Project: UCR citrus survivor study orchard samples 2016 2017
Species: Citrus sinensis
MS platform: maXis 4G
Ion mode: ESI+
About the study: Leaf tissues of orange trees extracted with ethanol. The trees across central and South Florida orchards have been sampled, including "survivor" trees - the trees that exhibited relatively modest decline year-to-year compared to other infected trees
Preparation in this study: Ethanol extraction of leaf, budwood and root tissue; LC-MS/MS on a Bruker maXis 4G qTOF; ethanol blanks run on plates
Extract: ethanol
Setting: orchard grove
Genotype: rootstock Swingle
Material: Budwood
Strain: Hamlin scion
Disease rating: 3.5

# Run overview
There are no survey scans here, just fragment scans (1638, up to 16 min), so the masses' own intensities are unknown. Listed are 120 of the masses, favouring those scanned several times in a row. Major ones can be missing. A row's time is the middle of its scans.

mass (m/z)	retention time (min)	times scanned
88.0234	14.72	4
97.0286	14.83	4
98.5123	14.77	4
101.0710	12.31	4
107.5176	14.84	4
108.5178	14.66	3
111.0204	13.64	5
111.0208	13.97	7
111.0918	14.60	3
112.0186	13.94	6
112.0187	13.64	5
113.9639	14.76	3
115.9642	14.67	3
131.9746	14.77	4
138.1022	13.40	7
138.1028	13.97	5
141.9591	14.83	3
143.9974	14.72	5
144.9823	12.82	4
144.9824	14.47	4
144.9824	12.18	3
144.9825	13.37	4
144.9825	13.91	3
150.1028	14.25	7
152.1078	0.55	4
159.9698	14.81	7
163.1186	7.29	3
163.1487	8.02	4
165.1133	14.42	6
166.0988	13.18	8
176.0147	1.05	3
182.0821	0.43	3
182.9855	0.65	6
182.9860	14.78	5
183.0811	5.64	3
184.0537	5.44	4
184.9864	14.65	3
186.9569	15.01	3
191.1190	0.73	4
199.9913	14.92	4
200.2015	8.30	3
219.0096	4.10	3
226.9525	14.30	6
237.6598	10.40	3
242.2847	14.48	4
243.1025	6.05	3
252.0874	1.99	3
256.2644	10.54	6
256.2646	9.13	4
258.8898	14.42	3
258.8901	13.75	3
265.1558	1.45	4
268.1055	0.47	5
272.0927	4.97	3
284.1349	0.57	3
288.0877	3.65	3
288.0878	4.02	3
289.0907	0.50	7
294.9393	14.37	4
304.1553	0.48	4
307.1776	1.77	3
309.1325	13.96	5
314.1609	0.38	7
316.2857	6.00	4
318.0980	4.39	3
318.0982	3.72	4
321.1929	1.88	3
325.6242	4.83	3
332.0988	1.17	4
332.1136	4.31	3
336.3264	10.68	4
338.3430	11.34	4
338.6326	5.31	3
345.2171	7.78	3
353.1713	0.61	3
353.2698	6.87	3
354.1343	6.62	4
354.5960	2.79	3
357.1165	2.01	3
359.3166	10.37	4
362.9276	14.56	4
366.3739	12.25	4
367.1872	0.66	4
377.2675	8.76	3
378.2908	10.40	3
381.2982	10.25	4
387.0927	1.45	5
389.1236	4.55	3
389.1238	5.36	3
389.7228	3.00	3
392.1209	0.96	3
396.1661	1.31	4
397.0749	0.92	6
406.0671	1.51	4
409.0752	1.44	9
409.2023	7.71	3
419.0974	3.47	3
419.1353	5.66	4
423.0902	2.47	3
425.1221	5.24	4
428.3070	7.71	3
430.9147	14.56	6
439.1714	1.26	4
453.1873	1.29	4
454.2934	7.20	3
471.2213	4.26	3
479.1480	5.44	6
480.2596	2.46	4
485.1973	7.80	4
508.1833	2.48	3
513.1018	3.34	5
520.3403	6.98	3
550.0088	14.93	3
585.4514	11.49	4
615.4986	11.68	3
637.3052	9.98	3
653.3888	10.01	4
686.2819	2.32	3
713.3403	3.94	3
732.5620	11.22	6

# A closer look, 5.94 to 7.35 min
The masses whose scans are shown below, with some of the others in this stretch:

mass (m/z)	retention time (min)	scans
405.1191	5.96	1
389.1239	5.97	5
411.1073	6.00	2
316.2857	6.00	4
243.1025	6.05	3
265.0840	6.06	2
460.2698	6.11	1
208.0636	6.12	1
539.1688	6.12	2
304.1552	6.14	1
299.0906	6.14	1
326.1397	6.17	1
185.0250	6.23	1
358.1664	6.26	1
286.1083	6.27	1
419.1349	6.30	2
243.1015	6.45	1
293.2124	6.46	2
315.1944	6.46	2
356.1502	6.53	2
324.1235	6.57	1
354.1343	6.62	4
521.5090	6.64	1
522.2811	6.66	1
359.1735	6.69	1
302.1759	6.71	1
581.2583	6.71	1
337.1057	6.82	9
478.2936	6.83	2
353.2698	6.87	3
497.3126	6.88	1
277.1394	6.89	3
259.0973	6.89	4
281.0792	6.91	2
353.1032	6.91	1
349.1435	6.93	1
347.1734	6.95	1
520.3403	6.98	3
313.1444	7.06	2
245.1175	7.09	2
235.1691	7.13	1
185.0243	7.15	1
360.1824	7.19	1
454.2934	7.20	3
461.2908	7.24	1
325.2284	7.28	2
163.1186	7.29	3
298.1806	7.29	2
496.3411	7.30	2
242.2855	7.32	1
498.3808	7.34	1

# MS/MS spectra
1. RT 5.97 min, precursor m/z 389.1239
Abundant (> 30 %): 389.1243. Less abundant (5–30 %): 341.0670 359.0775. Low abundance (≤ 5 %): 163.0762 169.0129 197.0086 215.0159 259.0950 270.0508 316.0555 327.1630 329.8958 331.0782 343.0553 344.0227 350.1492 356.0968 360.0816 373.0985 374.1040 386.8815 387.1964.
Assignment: Formula C20H20O8, ion [M+H]+. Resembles 5-Demethylnobiletin (COc1ccc(-c2cc(=O)c3c(O)c(OC)c(OC)c(OC)c3o2)cc1OC) but not peak for peak; possibly an isomer.
Peak assignments: 163.0762 = C10H11O2+; 169.0129 = C7H5O5+; 197.0086 = C8H5O6+ (loss of C12H16O2); 341.0670 = C18H13O7+; 359.0775 = C18H15O8+ (loss of C2H6); 389.1243 = C20H21O8+ (precursor)

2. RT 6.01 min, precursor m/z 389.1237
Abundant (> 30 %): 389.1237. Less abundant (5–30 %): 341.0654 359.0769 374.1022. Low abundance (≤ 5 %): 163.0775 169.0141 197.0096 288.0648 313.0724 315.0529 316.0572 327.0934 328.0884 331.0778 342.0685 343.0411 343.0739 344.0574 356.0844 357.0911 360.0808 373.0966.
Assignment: Neutral formula C20H20O8 ([M+H]+); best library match 5-Demethylnobiletin, SMILES c12c(O)c(OC)c(OC)c(OC)c1oc(-c1ccc(OC)c(OC)c1)cc2=O.
Peak assignments: 169.0141 = C7H5O5+; 197.0096 = C8H5O6+ (loss of C12H16O2); 313.0724 = C17H13O6+ (loss of C3H8O2); 341.0654 = C18H13O7+; 359.0769 = C18H15O8+ (loss of C2H6); 389.1237 = C20H21O8+ (precursor)

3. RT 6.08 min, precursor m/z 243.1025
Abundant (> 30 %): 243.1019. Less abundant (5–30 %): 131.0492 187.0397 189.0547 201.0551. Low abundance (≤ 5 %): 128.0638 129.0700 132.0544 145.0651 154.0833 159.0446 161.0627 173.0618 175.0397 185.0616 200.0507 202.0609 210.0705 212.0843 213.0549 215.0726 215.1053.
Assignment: The ion is C15H15O3+. Class: Coumarins and derivatives.
Peak assignments: 129.0700 = C10H9+ (loss of C5H6O3); 131.0492 = C9H7O+ (loss of C6H8O2); 145.0651 = C10H9O+ (loss of C5H6O2); 159.0446 = C10H7O2+ (loss of C5H8O); 175.0397 = C10H7O3+ (loss of C5H8); 185.0616 = C12H9O2+ (loss of C3H6O); 187.0397 = C11H7O3+ (loss of C4H8); 189.0547 = C11H9O3+ (loss of C4H6); 201.0551 = C12H9O3+ (loss of C3H6); 213.0549 = C13H9O3+ (loss of C2H6); 215.1053 = C14H15O2+ (loss of CO); 243.1019 = C15H15O3+ (precursor)

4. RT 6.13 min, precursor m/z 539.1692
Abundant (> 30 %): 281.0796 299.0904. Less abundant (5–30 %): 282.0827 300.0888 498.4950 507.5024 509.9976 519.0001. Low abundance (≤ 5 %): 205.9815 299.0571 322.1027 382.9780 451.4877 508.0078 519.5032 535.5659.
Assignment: The ion is C30H28NaO8+.
Peak assignments: 299.0571 = C16H11O6+

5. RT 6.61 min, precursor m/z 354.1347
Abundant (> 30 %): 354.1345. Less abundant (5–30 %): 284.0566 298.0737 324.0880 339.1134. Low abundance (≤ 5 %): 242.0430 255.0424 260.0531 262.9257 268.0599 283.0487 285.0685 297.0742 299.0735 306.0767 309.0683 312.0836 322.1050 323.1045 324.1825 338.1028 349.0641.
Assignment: The ion is C20H20NO5+.
Peak assignments: 268.0599 = C15H10NO4+ (loss of C5H10O); 284.0566 = C15H10NO5+ (loss of C5H10); 297.0742 = C17H13O5+ (loss of C3H7N); 298.0737 = C16H12NO5+ (loss of C4H8); 306.0767 = C18H12NO4+; 324.0880 = C18H14NO5+ (loss of C2H6); 338.1028 = C19H16NO5+ (loss of CH4); 354.1345 = C20H20NO5+ (precursor)

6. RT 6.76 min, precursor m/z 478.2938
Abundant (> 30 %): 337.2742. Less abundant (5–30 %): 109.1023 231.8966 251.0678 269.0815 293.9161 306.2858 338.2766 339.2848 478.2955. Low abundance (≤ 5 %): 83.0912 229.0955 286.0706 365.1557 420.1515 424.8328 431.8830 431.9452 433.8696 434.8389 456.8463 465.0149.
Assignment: Fragments are those of a lysophosphatidylethanolamine. Mass fits LPE 18:2, C23H44NO7P, as [M+H]+.
Peak assignments: 109.1023 = C8H13+; 251.0678 = C9H16O6P+; 337.2742 = C21H37O3+ (loss of C2H8NO4P); 478.2955 = C23H45NO7P+ (precursor)

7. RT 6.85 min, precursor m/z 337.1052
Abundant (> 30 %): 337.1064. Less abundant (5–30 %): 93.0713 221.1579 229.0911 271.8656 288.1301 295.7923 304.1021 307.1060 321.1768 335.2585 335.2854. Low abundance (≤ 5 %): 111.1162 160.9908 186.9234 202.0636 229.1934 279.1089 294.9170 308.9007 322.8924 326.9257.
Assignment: By mass alone: 111.1162 C8H15+, 93.0713 C7H9+. Formula: undetermined. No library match.

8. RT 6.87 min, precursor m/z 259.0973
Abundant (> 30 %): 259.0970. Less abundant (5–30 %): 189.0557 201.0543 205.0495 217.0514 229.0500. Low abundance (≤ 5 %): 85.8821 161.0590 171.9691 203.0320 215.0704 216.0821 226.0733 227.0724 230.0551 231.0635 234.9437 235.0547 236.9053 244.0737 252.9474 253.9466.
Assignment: Tentative composition C15H15O4+. Possibly formed in the source.
Peak assignments: 161.0590 = C10H9O2+ (loss of C5H6O2); 189.0557 = C11H9O3+ (loss of C4H6O); 201.0543 = C12H9O3+ (loss of C3H6O); 205.0495 = C11H9O4+ (loss of C4H6); 215.0704 = C13H11O3+ (loss of C2H4O); 217.0514 = C12H9O4+ (loss of C3H6); 227.0724 = C14H11O3+ (loss of CH4O); 229.0500 = C13H9O4+ (loss of C2H6); 231.0635 = C13H11O4+ (loss of C2H4); 259.0970 = C15H15O4+ (precursor)

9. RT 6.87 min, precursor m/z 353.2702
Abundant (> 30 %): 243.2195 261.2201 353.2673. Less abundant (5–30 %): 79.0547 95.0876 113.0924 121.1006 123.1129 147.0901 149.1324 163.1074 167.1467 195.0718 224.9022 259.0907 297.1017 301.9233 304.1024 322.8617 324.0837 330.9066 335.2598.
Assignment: The ion is C21H37O4+. A better scan would help confirm this.

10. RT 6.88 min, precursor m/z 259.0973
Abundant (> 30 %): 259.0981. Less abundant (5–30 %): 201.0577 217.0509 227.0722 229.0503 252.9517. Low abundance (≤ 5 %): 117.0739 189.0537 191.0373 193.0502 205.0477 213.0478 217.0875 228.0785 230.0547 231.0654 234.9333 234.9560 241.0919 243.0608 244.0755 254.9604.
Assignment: Ion C15H15O4+, likely [M+H]+ of C15H14O4; structure open.
Peak assignments: 189.0537 = C11H9O3+ (loss of C4H6O); 193.0502 = C10H9O4+ (loss of C5H6); 217.0509 = C12H9O4+ (loss of C3H6); 217.0875 = C13H13O3+ (loss of C2H2O); 227.0722 = C14H11O3+ (loss of CH4O); 229.0503 = C13H9O4+ (loss of C2H6); 231.0654 = C13H11O4+ (loss of C2H4); 259.0981 = C15H15O4+ (precursor)
Possible structures for C15H14O4 [M+H]+ (probability): 0.07 5-Methoxyseselin, COc1cc2c(c3oc(=O)ccc13)C=CC(C)(C)O2; 0.05 Ptaeroxylin, CC1=CCc2c(cc3oc(C)cc(=O)c3c2O)OC1; 0.04 Alloxanthoxyletin, COc1cc2oc(=O)ccc2c2c1C=CC(C)(C)O2; 0.84 other

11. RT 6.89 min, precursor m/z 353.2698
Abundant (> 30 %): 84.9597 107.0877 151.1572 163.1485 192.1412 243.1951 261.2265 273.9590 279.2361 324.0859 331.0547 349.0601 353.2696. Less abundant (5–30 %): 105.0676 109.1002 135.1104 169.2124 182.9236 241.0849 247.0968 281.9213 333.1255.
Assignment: The ion is C21H37O4+. A better scan would help confirm this.

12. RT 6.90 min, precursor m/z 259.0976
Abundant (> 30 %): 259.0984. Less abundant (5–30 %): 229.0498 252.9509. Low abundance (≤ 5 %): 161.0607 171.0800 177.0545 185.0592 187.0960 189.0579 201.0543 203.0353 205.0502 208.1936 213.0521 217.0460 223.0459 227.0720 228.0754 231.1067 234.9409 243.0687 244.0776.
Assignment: Ion C15H15O4+, likely [M+H]+ of C15H14O4; structure open. Class: Coumarins and derivatives.
Peak assignments: 161.0607 = C10H9O2+ (loss of C5H6O2); 171.0800 = C12H11O+ (loss of C3H4O3); 177.0545 = C10H9O3+ (loss of C5H6O); 185.0592 = C12H9O2+ (loss of C3H6O2); 201.0543 = C12H9O3+ (loss of C3H6O); 203.0353 = C11H7O4+ (loss of C4H8); 205.0502 = C11H9O4+ (loss of C4H6); 227.0720 = C14H11O3+ (loss of CH4O); 229.0498 = C13H9O4+ (loss of C2H6); 259.0984 = C15H15O4+ (precursor)
Possible structures for C15H14O4 [M+H]+ (probability): 0.25 Xanthoxyletin, COc1c2c(cc3oc(=O)ccc13)OC(C)(C)C=C2; 0.10 Alloxanthoxyletin, COc1cc2oc(=O)ccc2c2c1C=CC(C)(C)O2; 0.07 5-Methoxyseselin, COc1cc2c(c3oc(=O)ccc13)C=CC(C)(C)O2; 0.04 Luvangetin, COc1c2c(cc3ccc(=O)oc13)C=CC(C)(C)O2; 0.54 other

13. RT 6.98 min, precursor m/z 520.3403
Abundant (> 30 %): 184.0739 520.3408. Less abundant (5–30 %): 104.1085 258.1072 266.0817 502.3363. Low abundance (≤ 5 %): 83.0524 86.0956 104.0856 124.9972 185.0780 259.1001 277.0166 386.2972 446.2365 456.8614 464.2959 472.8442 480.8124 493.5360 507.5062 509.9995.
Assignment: lysophosphatidylcholine; LPC 18:2; C26H50NO7P; [M+H]+.
Peak assignments: 86.0956 = C5H12N+; 104.1085 = C5H14NO+; 184.0739 = C5H15NO4P+; 520.3408 = C26H51NO7P+ (precursor)

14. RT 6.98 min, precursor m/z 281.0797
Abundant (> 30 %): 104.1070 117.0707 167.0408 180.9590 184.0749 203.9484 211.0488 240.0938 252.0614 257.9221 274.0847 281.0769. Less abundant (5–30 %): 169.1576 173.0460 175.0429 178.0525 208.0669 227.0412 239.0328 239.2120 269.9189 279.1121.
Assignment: Neutral losses: C3H6 to 239.0328. By mass alone: 117.0707 C9H9+, 104.1070 C5H14NO+. Formula: undetermined. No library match.

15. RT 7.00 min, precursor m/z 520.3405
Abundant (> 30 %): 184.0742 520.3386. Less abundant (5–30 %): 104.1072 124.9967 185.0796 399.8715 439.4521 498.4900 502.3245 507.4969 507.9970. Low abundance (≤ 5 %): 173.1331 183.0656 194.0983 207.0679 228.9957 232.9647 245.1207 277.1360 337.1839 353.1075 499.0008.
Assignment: LPC 18:2, C26H50NO7P, [M+H]+; lysophosphatidylcholine by its class-specific fragments.
Peak assignments: 104.1072 = C5H14NO+; 173.1331 = C13H17+; 183.0656 = C9H11O4+; 184.0742 = C5H15NO4P+; 194.0983 = C14H12N+; 520.3386 = C26H51NO7P+ (precursor)

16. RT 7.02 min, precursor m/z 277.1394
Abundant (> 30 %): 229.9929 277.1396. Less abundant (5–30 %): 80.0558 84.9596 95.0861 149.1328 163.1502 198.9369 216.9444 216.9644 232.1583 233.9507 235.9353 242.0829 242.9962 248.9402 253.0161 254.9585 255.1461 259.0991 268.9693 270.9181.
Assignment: By mass alone: 149.1328 C11H17+, 95.0861 C7H11+. Formula: undetermined. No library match.

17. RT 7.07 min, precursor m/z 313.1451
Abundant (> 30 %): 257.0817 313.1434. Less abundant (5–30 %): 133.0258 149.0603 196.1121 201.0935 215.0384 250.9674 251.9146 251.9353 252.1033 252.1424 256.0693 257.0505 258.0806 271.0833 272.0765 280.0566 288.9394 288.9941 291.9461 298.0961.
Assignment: Ion C19H21O4+, likely [M+H]+ of C19H20O4; structure open. A better scan would help confirm this.
Peak assignments: 149.0603 = C9H9O2+ (loss of C10H12O2); 257.0817 = C15H13O4+ (loss of C4H8); 313.1434 = C19H21O4+ (precursor)

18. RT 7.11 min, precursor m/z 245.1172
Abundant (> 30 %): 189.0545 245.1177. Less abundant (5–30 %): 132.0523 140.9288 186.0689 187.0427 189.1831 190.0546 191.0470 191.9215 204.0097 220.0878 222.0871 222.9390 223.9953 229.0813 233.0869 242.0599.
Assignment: Tentative composition C15H17O3+.

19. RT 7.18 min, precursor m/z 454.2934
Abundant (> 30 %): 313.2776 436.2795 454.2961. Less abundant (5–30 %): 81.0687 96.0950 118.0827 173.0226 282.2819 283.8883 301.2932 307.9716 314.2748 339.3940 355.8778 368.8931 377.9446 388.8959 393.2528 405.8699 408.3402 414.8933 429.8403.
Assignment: lysophosphatidylethanolamine; LPE 16:0; C21H44NO7P; [M+H]+.
Peak assignments: 81.0687 = C6H9+; 282.2819 = C18H36NO+ (loss of C3H9O6P); 436.2795 = C21H43NO6P+ (loss of H2O); 454.2961 = C21H45NO7P+ (precursor)

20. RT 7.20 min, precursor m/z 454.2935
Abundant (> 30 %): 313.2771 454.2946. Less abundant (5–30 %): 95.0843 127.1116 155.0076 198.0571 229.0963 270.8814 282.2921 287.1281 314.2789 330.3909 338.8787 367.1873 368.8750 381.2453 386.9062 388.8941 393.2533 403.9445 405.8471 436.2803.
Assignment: Level 3: LPE 16:0 | C21H44NO7P | [M+H]+.
Peak assignments: 95.0843 = C7H11+; 127.1116 = C8H15O+; 287.1281 = C10H24O7P+ (loss of C11H21N); 367.1873 = C16H32O7P+ (loss of C5H13N); 436.2803 = C21H43NO6P+ (loss of H2O); 454.2946 = C21H45NO7P+ (precursor)

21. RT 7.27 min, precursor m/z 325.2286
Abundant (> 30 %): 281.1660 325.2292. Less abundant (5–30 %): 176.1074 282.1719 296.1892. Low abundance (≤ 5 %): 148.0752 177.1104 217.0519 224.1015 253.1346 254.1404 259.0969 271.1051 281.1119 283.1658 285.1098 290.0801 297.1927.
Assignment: The ion is C21H29N2O+.
Peak assignments: 148.0752 = C9H10NO+ (loss of C12H19N); 176.1074 = C11H14NO+ (loss of C10H15N); 253.1346 = C16H17N2O+ (loss of C5H12); 281.1660 = C18H21N2O+ (loss of C3H8); 325.2292 = C21H29N2O+ (precursor)

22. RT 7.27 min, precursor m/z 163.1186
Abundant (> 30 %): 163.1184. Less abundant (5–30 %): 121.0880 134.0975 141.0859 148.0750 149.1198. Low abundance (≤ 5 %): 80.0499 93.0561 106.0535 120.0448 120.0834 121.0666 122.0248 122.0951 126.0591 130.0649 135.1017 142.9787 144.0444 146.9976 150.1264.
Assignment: Formula: undetermined. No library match.

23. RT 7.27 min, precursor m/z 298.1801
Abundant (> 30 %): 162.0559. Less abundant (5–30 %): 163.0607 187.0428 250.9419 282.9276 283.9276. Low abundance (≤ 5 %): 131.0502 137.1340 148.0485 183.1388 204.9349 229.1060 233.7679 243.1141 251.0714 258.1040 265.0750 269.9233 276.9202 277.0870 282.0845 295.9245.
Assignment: Ion C19H24NO2+, likely [M+H]+ of C19H23NO2; structure open.
Peak assignments: 131.0502 = C9H7O+ (loss of C10H17NO); 137.1340 = C10H17+ (loss of C9H7NO2); 162.0559 = C9H8NO2+ (loss of C10H16); 183.1388 = C11H19O2+ (loss of C8H5N)

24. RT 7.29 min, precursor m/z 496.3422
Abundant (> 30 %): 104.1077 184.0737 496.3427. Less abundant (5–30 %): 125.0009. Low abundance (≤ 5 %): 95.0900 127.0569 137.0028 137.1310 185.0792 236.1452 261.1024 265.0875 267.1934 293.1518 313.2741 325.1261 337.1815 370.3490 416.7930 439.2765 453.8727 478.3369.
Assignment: Fragments are those of a lysophosphatidylcholine. Mass fits LPC 16:0, C24H50NO7P, as [M+H]+. The spectrum gives chain length, not branching or attachment site.
Peak assignments: 104.1077 = C5H14NO+; 125.0009 = C2H6O4P+; 184.0737 = C5H15NO4P+; 236.1452 = C17H18N+; 313.2741 = C19H37O3+ (loss of C5H14NO4P); 496.3427 = C24H51NO7P+ (precursor)

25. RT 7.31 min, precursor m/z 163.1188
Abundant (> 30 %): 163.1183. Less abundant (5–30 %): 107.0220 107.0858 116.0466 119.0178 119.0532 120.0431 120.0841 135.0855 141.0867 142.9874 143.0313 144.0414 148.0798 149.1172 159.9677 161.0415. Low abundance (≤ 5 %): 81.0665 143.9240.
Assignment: By mass alone: 149.1172 C7H17O3+. Formula: undetermined. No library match.

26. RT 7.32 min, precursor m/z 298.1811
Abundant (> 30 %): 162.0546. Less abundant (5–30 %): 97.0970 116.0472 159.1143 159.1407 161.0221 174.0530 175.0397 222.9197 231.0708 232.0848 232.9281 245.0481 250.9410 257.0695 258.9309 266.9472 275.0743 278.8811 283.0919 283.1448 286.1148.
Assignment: Tentative composition C19H24NO2+. A better scan would help confirm this. Much of the strong signal is not assigned to this ion.

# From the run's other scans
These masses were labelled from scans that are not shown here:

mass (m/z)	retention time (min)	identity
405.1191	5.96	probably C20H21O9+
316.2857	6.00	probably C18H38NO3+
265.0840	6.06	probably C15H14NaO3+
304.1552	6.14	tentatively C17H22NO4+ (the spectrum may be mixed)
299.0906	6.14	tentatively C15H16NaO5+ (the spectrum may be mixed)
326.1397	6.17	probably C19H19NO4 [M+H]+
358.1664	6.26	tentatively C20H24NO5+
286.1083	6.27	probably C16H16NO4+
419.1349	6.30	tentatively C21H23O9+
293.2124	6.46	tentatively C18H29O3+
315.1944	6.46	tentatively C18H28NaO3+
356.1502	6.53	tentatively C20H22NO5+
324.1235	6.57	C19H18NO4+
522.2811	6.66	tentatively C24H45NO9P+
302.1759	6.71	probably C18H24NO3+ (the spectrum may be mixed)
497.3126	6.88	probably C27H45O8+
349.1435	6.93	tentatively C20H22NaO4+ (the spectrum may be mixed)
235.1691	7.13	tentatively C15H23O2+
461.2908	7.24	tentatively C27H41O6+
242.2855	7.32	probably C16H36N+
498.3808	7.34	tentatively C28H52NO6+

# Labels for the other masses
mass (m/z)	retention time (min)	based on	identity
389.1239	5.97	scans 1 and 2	putatively 5-Demethylnobiletin, C20H20O8 [M+H]+
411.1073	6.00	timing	probably [M+Na]+ of the molecule that gives 389.1239 (putatively 5-Demethylnobiletin)
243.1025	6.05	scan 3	C15H15O3+
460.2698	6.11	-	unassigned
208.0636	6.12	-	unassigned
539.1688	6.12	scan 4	C30H28NaO8+
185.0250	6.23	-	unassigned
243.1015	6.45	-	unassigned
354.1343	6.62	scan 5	C20H20NO5+
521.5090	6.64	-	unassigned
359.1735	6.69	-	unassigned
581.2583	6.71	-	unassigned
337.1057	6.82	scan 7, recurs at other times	unassigned (perhaps background, or a peak's tail)
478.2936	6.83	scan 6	LPE 18:2, C23H44NO7P [M+H]+
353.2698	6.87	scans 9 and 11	probably C21H37O4+
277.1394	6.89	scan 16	unassigned
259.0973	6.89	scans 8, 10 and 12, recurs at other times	probably C15H14O4 [M+H]+ (perhaps background, or a peak's tail)
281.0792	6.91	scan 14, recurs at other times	unassigned (perhaps background, or a peak's tail)
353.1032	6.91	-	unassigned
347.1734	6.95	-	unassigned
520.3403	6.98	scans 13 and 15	LPC 18:2, C26H50NO7P [M+H]+
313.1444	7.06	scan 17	probably C19H20O4 [M+H]+
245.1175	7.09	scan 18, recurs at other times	tentatively C15H17O3+ (perhaps background, or a peak's tail)
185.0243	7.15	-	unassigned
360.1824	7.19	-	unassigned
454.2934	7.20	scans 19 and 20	LPE 16:0, C21H44NO7P [M+H]+
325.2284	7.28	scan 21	C21H29N2O+
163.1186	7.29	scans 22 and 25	unassigned
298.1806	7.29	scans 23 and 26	probably C19H23NO2 [M+H]+
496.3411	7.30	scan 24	LPC 16:0, C24H50NO7P [M+H]+

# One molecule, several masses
- At 5.97 min, 2 masses probably come from one molecule, putatively 5-Demethylnobiletin (C20H20O8): 389.1239 [M+H]+ and 411.1073 [M+Na]+.